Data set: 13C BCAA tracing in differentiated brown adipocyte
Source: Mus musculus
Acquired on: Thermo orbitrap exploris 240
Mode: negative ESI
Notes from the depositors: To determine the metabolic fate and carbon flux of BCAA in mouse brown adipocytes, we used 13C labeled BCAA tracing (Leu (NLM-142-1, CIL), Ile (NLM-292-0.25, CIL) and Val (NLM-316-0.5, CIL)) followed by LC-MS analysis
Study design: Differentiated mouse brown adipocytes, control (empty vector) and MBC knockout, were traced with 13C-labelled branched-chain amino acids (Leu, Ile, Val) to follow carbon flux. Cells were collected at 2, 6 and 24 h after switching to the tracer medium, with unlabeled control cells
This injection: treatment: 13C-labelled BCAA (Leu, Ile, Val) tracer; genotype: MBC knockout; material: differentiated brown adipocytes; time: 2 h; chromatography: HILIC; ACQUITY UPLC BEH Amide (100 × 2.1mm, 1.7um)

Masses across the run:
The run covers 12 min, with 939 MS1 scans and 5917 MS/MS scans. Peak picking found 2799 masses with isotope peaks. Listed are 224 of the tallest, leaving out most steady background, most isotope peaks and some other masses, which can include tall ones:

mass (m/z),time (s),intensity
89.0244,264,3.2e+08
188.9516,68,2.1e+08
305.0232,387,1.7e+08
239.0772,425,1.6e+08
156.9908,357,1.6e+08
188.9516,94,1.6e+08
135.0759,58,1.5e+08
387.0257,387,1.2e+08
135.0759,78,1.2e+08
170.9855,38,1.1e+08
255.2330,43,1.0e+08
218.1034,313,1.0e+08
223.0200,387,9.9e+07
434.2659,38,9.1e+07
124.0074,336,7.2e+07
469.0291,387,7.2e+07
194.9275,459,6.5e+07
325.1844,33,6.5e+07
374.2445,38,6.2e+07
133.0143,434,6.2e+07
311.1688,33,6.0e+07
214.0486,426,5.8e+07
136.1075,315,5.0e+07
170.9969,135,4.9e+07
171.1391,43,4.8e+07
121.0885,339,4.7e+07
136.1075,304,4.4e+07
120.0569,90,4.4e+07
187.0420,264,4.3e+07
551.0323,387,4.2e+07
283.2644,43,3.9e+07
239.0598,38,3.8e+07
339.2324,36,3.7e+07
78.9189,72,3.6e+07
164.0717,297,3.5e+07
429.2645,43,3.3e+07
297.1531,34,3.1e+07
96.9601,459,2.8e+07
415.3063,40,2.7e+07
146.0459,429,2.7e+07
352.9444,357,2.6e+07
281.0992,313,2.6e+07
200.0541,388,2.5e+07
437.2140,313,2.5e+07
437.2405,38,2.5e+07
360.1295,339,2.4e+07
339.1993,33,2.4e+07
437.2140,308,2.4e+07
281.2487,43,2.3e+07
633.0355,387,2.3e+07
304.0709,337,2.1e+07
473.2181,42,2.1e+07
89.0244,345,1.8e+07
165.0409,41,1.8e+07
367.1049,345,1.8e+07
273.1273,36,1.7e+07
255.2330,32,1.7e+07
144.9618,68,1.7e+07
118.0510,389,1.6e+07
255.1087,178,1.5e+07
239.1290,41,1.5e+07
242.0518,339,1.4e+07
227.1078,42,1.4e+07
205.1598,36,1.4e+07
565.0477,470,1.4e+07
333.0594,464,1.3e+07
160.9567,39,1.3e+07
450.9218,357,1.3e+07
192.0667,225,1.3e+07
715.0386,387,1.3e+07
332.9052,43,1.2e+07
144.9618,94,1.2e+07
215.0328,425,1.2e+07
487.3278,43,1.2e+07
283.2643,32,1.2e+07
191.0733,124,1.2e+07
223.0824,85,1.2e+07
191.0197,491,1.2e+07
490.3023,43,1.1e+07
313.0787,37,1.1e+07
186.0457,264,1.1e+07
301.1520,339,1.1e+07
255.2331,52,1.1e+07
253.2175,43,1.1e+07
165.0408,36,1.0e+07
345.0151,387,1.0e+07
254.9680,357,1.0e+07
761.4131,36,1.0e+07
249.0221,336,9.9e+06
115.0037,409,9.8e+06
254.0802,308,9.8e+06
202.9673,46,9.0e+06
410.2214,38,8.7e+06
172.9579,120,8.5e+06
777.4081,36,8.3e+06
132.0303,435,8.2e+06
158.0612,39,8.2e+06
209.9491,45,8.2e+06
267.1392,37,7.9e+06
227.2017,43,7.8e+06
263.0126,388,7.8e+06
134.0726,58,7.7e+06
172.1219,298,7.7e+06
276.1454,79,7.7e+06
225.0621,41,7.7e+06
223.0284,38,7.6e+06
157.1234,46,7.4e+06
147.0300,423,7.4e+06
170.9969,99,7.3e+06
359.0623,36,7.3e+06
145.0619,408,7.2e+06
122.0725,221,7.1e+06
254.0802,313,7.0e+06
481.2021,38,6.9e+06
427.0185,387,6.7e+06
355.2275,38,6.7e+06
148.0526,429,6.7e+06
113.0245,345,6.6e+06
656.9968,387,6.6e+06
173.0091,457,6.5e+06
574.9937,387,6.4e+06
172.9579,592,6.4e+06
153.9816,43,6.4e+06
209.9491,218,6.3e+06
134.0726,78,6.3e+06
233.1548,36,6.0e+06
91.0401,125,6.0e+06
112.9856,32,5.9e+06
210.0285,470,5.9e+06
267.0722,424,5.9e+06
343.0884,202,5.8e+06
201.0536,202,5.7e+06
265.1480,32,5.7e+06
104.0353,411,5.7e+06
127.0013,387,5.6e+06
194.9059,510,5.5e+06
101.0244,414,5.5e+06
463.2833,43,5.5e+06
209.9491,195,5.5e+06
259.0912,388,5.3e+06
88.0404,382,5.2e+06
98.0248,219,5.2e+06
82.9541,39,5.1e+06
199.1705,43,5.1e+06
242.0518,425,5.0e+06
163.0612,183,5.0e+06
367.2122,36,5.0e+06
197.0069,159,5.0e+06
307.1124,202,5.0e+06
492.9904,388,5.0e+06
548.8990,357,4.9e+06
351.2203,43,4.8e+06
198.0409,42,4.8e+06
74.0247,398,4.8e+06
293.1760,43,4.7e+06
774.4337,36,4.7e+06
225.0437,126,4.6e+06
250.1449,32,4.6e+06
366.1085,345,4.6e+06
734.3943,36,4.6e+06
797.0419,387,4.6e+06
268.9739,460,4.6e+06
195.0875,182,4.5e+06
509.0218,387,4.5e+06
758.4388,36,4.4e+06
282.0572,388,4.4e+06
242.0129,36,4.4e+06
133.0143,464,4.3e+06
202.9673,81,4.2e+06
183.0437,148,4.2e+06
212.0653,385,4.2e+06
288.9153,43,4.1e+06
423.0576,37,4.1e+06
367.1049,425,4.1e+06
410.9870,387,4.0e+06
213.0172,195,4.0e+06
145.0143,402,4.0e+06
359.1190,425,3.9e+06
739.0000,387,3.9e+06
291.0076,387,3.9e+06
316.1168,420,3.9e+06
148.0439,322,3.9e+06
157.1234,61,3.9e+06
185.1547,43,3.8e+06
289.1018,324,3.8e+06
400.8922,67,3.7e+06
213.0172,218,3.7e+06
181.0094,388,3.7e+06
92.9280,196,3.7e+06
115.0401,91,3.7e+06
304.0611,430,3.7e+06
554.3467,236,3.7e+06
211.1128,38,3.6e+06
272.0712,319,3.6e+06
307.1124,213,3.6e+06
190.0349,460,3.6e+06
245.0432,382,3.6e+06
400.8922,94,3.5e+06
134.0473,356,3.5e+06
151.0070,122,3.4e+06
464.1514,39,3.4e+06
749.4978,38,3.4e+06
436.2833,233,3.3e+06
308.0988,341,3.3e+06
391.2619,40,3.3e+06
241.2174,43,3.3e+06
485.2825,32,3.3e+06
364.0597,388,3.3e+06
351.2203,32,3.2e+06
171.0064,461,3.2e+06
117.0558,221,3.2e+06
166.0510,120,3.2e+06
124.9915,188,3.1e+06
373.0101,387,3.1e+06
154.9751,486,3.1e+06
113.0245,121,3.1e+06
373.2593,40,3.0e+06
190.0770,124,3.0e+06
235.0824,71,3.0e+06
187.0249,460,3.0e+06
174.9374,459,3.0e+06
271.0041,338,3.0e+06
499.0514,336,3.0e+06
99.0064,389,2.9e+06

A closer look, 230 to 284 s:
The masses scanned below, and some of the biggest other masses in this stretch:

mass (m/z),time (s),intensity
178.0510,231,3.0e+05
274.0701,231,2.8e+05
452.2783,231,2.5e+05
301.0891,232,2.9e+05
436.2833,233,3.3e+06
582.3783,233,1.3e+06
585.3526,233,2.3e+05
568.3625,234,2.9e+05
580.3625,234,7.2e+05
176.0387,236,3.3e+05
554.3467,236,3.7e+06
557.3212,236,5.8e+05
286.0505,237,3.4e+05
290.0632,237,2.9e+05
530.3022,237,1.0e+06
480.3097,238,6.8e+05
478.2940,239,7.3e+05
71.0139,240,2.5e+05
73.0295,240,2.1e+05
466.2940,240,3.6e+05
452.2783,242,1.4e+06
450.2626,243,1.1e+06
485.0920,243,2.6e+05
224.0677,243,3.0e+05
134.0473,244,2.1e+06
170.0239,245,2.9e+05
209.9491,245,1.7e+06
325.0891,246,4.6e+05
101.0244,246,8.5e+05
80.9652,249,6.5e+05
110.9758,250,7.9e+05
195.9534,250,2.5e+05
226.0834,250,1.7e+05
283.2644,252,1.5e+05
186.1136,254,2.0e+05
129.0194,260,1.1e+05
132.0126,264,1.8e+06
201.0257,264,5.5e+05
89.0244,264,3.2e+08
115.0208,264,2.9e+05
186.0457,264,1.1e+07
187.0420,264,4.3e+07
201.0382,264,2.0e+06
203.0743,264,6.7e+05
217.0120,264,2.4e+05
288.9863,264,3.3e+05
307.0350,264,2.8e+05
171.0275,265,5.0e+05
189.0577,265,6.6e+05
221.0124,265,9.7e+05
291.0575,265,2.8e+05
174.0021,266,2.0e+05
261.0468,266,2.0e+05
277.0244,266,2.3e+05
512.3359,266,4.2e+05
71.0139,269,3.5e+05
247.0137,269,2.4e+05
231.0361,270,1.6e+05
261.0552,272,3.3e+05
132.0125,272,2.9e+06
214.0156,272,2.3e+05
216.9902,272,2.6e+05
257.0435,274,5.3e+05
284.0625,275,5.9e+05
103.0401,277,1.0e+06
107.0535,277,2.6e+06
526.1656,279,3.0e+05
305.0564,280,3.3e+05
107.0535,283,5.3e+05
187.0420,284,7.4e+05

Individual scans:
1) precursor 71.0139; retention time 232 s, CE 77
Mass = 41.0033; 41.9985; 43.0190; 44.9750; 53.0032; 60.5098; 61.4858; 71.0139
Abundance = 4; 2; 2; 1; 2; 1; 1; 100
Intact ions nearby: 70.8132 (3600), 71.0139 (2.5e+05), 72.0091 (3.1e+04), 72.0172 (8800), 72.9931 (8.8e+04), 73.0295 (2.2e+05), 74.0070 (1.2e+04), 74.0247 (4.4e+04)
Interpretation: Composition C3H3O2-; not identified further. Possibly formed in the source.
Fragment ions: 41.0033 C2HO- (loss of CH2O); 43.0190 C2H3O- (loss of CO); 53.0032 C3HO- (loss of H2O); 71.0139 precursor

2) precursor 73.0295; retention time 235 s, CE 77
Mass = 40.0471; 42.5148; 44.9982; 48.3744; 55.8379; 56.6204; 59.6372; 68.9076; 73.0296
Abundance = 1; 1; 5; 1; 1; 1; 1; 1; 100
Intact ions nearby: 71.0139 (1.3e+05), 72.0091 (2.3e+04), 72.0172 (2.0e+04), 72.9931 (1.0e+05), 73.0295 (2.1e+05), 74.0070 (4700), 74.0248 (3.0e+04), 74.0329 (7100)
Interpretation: Composition C3H5O2-; not identified further.

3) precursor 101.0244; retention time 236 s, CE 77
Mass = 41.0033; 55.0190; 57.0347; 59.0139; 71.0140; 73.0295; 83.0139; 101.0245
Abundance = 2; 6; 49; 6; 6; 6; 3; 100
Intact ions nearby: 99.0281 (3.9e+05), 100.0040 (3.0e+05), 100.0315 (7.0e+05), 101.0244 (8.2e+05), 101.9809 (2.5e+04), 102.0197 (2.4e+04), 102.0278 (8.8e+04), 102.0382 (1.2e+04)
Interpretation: Composition C4H5O3-; not identified further. Possibly formed in the source.
Fragment ions: 41.0033 C2HO- (loss of C2H4O2); 55.0190 C3H3O- (loss of CH2O2); 57.0347 C3H5O- (loss of CO2); 59.0139 C2H3O2- (loss of C2H2O); 71.0140 C3H3O2- (loss of CH2O); 73.0295 C3H5O2- (loss of CO); 83.0139 C4H3O2- (loss of H2O); 101.0245 precursor

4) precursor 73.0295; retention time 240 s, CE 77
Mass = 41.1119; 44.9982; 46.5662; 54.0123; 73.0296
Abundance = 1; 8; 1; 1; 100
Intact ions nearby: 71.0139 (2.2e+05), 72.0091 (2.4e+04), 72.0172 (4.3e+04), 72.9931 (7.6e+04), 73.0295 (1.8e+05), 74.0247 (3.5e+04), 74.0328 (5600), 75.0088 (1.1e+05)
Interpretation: Composition C3H5O2-; not identified further. A better scan would help confirm this.
Fragment ions: 44.9982 CHO2- (loss of C2H4); 73.0296 precursor
Structure candidates for C3H6O2 [M-H]-, most likely first: propionate, CCC(=O)O: 0.26; Hydroxyacetone, CC(=O)CO: 0.03; none of these: 0.71

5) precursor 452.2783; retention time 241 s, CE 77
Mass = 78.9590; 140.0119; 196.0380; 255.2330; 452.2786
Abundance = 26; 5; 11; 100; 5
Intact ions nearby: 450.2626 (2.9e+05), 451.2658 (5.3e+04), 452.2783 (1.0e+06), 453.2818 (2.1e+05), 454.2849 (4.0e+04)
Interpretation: LPE 16:0, C21H44NO7P, [M-H]-; lysophosphatidylethanolamine by its class-specific fragments.
Fragment ions: 78.9590 O3P-; 140.0119 C2H7NO4P-; 196.0380 C5H11NO5P-; 255.2330 C16H31O2- (loss of C5H12NO5P); 452.2786 precursor

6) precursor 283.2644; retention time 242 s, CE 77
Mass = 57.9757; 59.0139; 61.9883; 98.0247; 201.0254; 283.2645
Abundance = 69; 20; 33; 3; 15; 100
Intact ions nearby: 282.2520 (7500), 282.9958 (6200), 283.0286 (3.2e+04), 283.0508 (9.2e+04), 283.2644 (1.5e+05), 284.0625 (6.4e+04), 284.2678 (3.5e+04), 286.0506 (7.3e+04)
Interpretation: Ion formula probably C18H35O2-.

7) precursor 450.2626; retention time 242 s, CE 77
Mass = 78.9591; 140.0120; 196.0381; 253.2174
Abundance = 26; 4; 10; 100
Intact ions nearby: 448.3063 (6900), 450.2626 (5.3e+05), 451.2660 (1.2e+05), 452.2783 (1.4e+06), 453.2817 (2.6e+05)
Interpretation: Lipid: LPE 16:1 (C21H42NO7P, [M-H]-). The chain is known only by its carbons and double bonds.
Fragment ions: 78.9591 O3P-; 140.0120 C2H7NO4P-; 196.0381 C5H11NO5P-; 253.2174 C16H29O2- (loss of C5H12NO5P)

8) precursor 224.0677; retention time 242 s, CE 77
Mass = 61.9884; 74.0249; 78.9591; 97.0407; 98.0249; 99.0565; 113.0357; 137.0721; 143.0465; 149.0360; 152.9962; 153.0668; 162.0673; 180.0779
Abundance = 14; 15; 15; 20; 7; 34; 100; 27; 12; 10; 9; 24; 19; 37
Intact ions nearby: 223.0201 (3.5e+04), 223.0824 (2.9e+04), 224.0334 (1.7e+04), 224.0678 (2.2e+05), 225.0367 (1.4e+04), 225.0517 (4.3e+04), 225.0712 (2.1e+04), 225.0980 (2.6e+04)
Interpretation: Composition C9H10N3O4-; not identified further. Class: Carboxylic acids and derivatives.
Fragment ions: 74.0249 C2H4NO2- (loss of C7H6N2O2); 97.0407 C4H5N2O- (loss of C5H5NO3); 98.0249 C4H4NO2- (loss of C5H6N2O2); 99.0565 C4H7N2O- (loss of C5H3NO3); 113.0357 C4H5N2O2- (loss of C5H5NO2); 137.0721 C7H9N2O- (loss of C2HNO3); 143.0465 C5H7N2O3- (loss of C4H3NO); 149.0360 C7H5N2O2- (loss of C2H5NO2); 153.0668 C7H9N2O2- (loss of C2HNO2); 162.0673 C8H8N3O- (loss of CH2O3); 180.0779 C8H10N3O2- (loss of CO2)

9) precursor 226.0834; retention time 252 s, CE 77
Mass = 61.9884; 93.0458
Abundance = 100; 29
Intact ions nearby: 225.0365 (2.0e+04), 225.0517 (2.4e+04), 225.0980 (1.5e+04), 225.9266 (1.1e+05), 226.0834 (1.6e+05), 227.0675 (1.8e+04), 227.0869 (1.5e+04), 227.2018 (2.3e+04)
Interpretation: Composition C9H12N3O4-; not identified further.
Fragment ions: 93.0458 C5H5N2- (loss of C4H7NO4)

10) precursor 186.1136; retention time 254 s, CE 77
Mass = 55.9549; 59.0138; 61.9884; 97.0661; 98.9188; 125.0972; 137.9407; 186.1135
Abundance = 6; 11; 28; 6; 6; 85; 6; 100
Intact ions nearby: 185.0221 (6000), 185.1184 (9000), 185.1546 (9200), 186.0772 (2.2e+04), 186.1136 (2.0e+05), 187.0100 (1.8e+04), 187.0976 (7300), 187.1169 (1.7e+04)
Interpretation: Composition C9H16NO3-; not identified further.
Fragment ions: 59.0138 C2H3O2- (loss of C7H13NO); 97.0661 C6H9O- (loss of C3H7NO2); 125.0972 C8H13O- (loss of CH3NO2); 186.1135 precursor

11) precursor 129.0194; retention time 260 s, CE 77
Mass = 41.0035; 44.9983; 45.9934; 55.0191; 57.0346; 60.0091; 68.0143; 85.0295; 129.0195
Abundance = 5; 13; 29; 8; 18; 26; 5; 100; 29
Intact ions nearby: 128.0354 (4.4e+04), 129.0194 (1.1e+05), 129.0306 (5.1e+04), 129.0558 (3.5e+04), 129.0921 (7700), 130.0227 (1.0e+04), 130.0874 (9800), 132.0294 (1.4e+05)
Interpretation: Composition C5H5O4-; not identified further.
Fragment ions: 41.0035 C2HO- (loss of C3H4O3); 44.9983 CHO2- (loss of C4H4O2); 55.0191 C3H3O- (loss of C2H2O3); 57.0346 C3H5O- (loss of C2O3); 85.0295 C4H5O2- (loss of CO2); 129.0195 precursor

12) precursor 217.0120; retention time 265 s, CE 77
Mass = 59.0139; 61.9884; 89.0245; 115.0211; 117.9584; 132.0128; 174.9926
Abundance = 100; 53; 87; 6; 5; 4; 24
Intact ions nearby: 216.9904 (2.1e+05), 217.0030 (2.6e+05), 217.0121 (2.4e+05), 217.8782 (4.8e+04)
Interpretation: Fragments with one fitting formula: 89.0245 C3H5O3-, 59.0139 C2H3O2-. No formula scored well. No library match. The spectrum may be mixed.

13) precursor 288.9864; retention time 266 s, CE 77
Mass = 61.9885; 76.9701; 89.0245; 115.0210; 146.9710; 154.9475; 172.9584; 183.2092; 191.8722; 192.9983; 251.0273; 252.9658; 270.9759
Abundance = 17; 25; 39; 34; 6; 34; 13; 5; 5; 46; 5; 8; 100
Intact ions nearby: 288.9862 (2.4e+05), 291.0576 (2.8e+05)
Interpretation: Neutral losses: H2O to 270.9759. Fragments with one fitting formula: 89.0245 C3H5O3-. No formula scored well. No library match.

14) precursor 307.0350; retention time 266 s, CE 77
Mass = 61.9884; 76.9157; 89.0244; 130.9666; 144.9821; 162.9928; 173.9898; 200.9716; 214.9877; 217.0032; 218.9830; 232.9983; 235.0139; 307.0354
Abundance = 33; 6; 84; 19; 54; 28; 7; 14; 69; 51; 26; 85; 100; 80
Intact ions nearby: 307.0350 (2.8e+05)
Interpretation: Neutral losses: C6H10O5 to 144.9821. Tentative formulas, best first: C7H17O9P2- 0.78. If C7H17O9P2-: assigned ions: 235.0139 C4H13O7P2-, 232.9983 C4H11O7P2-, 218.9830 C3H9O7P2-, 217.0032 C4H11O6P2-, 214.9877 C4H9O6P2-, 200.9716 C3H7O6P2-, 162.9928 CH9O5P2-, 144.9821 CH7O4P2-, 89.0244 C3H5O3-. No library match.

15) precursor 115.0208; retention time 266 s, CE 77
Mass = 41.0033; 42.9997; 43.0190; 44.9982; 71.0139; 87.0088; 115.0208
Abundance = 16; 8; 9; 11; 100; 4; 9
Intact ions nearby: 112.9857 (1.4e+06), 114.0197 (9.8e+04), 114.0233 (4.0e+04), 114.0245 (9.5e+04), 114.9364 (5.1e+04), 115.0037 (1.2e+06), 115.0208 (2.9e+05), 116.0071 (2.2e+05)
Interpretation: Fragments with one fitting formula: 43.0190 C2H3O-, 41.0033 C2HO-. No formula scored well. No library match. The spectrum may be mixed.

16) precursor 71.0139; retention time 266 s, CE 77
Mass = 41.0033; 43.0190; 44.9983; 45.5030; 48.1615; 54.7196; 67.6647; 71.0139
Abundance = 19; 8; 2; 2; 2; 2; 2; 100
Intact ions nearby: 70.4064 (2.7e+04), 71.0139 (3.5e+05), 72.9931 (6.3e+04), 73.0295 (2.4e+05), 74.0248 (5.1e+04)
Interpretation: Composition C3H3O2-; not identified further. Possibly formed in the source.
Fragment ions: 41.0033 C2HO- (loss of CH2O); 43.0190 C2H3O- (loss of CO); 44.9983 CHO2- (loss of C2H2); 71.0139 precursor

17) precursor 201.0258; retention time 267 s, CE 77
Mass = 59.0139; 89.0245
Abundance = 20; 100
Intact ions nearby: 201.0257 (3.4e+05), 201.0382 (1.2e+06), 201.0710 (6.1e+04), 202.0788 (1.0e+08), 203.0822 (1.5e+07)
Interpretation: No formula scored well. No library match. The spectrum may be mixed.

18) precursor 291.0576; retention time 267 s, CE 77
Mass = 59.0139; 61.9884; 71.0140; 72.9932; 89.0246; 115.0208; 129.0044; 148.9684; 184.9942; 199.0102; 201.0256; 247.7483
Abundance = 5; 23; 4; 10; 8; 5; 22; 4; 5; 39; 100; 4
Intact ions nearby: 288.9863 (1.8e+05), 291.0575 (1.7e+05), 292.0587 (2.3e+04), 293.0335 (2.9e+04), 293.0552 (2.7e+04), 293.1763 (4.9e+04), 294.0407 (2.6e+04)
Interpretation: Neutral losses: C6H10O5 to 129.0044. Fragments with one fitting formula: 89.0246 C3H5O3-, 72.9932 C2HO3-. Tentative formulas, best first: C8H19O7S2- 0.09. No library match.

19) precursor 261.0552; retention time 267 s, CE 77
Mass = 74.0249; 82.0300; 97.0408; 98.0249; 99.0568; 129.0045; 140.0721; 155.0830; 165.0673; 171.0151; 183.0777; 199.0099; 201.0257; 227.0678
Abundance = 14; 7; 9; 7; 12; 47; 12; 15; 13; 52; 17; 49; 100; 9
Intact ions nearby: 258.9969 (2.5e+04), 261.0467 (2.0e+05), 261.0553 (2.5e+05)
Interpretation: Likely formula C9H14N2O5S ([M-H]-, ion C9H13N2O5S-). Much of the strong signal is not assigned to this ion.

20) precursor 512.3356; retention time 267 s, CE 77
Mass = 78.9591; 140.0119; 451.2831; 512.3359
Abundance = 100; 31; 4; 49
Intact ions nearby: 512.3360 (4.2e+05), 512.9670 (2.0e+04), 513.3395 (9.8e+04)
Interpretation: Level 4: C24H51NO8P-.
Fragment ions: 78.9591 O3P-; 140.0119 C2H7NO4P-; 451.2831 C22H44O7P- (loss of C2H7NO); 512.3359 precursor

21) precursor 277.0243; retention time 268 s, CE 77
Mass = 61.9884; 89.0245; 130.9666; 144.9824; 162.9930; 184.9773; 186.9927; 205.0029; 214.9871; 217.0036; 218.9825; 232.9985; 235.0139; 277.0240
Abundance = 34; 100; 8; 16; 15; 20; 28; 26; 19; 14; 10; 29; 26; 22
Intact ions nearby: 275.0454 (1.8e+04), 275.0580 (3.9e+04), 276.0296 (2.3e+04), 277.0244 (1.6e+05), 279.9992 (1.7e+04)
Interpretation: Neutral losses: C2H2O to 235.0139, C2H4O2 to 217.0036, C5H8O4 to 144.9824. Fragments with one fitting formula: 89.0245 C3H5O3-. No formula scored well. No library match.

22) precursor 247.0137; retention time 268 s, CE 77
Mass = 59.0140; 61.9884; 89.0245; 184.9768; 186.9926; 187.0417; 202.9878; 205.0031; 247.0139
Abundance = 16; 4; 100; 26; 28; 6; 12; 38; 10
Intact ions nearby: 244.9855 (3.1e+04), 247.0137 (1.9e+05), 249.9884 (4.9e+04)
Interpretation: Neutral losses: C2H2O to 205.0031, C2H4O2 to 186.9926. Fragments with one fitting formula: 89.0245 C3H5O3-, 59.0140 C2H3O2-. No formula scored well. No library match.

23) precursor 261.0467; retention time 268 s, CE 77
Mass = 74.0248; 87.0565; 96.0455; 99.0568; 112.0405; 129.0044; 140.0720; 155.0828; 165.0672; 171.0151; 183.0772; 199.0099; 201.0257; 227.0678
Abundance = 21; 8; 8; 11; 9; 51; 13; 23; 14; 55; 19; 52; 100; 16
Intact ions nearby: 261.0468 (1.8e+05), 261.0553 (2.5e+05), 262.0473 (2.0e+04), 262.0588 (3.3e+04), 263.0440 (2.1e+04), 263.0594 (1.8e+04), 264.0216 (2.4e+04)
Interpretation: Neutral losses: C2H4O2 to 201.0257. Fragments with one fitting formula: 74.0248 C2H4NO2-. Tentative formulas, best first: C9H14N2O3PS- 0.63. If right, neutral C9H15N2O3PS, [M-H]-. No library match. The spectrum may be mixed.

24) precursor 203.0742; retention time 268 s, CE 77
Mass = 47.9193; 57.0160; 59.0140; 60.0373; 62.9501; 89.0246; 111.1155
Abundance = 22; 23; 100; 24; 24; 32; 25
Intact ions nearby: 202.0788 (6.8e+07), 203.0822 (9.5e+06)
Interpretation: Fragments with one fitting formula: 89.0246 C3H5O3-, 59.0140 C2H3O2-. Tentative formulas, best first: C9H15O3S- 0.18. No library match. The spectrum may be mixed.

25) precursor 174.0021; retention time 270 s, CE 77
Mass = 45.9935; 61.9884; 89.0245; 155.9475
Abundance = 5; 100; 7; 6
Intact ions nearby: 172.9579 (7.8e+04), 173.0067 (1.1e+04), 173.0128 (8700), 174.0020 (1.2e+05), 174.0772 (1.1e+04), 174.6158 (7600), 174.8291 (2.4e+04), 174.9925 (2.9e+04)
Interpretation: Likely inorganic or metal-containing ion.

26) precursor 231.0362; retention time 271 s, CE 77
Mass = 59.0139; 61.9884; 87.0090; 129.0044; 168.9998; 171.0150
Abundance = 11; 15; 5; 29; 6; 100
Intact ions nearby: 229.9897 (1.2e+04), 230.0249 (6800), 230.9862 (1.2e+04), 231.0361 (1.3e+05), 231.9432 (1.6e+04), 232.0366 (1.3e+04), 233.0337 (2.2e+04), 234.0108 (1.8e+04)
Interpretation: Neutral losses: C2H4O2 to 171.0150. No formula scored well. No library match.

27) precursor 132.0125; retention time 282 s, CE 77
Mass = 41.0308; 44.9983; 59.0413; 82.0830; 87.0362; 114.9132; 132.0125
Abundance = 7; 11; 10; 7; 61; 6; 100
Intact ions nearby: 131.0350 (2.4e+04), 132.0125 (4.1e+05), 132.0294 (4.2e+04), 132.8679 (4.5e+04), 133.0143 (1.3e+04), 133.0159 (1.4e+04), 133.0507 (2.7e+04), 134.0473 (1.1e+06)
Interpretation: Ion formula probably C4H6NO2S-. A better scan would help confirm this.

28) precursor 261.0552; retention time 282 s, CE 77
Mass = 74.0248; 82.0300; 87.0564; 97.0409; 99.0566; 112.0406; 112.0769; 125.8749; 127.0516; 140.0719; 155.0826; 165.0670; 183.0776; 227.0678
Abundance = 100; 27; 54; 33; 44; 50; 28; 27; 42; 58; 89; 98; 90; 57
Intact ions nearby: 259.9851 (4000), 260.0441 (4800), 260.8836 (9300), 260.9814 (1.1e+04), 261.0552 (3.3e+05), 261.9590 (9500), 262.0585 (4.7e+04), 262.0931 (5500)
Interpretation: Composition C9H13N2O5S-; not identified further.
Fragment ions: 74.0248 C2H4NO2- (loss of C7H9NO3S); 82.0300 C4H4NO- (loss of C5H9NO4S); 87.0564 C3H7N2O- (loss of C6H6O4S); 97.0409 C4H5N2O- (loss of C5H8O4S); 99.0566 C4H7N2O- (loss of C5H6O4S); 112.0406 C5H6NO2- (loss of C4H7NO3S); 112.0769 C6H10NO- (loss of C3H3NO4S); 127.0516 C5H7N2O2- (loss of C4H6O3S); 140.0719 C7H10NO2- (loss of C2H3NO3S); 155.0826 C7H11N2O2- (loss of C2H2O3S); 165.0670 C8H9N2O2- (loss of CH4O3S); 183.0776 C8H11N2O3- (loss of CH2O2S); 227.0678 C9H11N2O5- (loss of H2S)

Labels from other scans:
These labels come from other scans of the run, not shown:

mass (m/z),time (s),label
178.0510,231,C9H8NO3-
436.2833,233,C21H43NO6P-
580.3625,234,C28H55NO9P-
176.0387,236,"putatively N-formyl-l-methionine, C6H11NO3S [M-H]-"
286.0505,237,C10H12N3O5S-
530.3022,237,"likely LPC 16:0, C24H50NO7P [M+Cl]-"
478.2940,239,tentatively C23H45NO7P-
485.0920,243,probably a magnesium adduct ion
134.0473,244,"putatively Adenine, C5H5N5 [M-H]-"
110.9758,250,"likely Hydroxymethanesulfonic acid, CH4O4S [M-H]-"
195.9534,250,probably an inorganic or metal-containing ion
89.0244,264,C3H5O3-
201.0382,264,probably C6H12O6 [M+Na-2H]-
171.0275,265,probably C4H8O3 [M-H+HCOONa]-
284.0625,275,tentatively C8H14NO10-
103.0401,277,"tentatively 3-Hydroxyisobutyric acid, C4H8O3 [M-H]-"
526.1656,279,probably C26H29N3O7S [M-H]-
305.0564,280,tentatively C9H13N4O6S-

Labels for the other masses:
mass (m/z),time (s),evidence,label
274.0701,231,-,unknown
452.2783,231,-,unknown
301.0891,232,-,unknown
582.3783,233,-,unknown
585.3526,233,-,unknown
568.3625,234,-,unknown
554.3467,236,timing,probably [M+CH3COO]- of the molecule that gives 530.3022 (likely LPC 16:0)
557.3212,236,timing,probably [M+NO3]- of the molecule that gives 530.3022 (likely LPC 16:0)
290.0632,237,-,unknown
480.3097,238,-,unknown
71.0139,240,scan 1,C3H3O2-
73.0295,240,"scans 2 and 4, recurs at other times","probably C3H5O2- (perhaps background, or a peak's tail)"
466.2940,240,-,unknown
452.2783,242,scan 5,"LPE 16:0, C21H44NO7P [M-H]-"
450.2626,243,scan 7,"LPE 16:1, C21H42NO7P [M-H]-"
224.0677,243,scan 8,C9H10N3O4-
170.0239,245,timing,probably [M+Cl]- of the molecule that gives 134.0473 (putatively Adenine)
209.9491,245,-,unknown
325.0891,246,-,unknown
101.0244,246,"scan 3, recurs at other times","C4H5O3- (perhaps background, or a peak's tail)"
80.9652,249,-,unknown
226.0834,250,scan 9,C9H12N3O4-
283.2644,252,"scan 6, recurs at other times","tentatively C18H35O2- (perhaps background, or a peak's tail)"
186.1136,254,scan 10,C9H16NO3-
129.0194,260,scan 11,C5H5O4-
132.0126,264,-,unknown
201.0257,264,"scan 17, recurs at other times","unknown (perhaps background, or a peak's tail)"
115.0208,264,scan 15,unknown
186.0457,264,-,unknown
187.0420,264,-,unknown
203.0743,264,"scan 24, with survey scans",probably an isotope peak of 202.0788
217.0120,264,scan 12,unknown
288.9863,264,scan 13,unknown
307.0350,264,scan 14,unknown
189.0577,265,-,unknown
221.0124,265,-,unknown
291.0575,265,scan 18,unknown
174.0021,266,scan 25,probably an inorganic or metal-containing ion
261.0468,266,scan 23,unknown
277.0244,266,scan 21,unknown
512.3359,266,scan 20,C24H51NO8P-
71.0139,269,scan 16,C3H3O2-
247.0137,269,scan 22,unknown
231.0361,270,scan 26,unknown
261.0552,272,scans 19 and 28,probably C9H14N2O5S [M-H]- (the spectrum may be mixed)
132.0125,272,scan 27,tentatively C4H6NO2S-
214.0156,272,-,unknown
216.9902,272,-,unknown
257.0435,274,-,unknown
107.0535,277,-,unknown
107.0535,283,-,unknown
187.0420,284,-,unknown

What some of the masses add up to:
- At 237 s, 3 masses probably come from one molecule, likely LPC 16:0 (C24H50NO7P): 530.3022 [M+Cl]-, 554.3467 [M+CH3COO]- and 557.3212 [M+NO3]-.
- At 244 s, 2 masses probably come from one molecule, putatively Adenine (C5H5N5): 134.0473 [M-H]- and 170.0239 [M+Cl]-.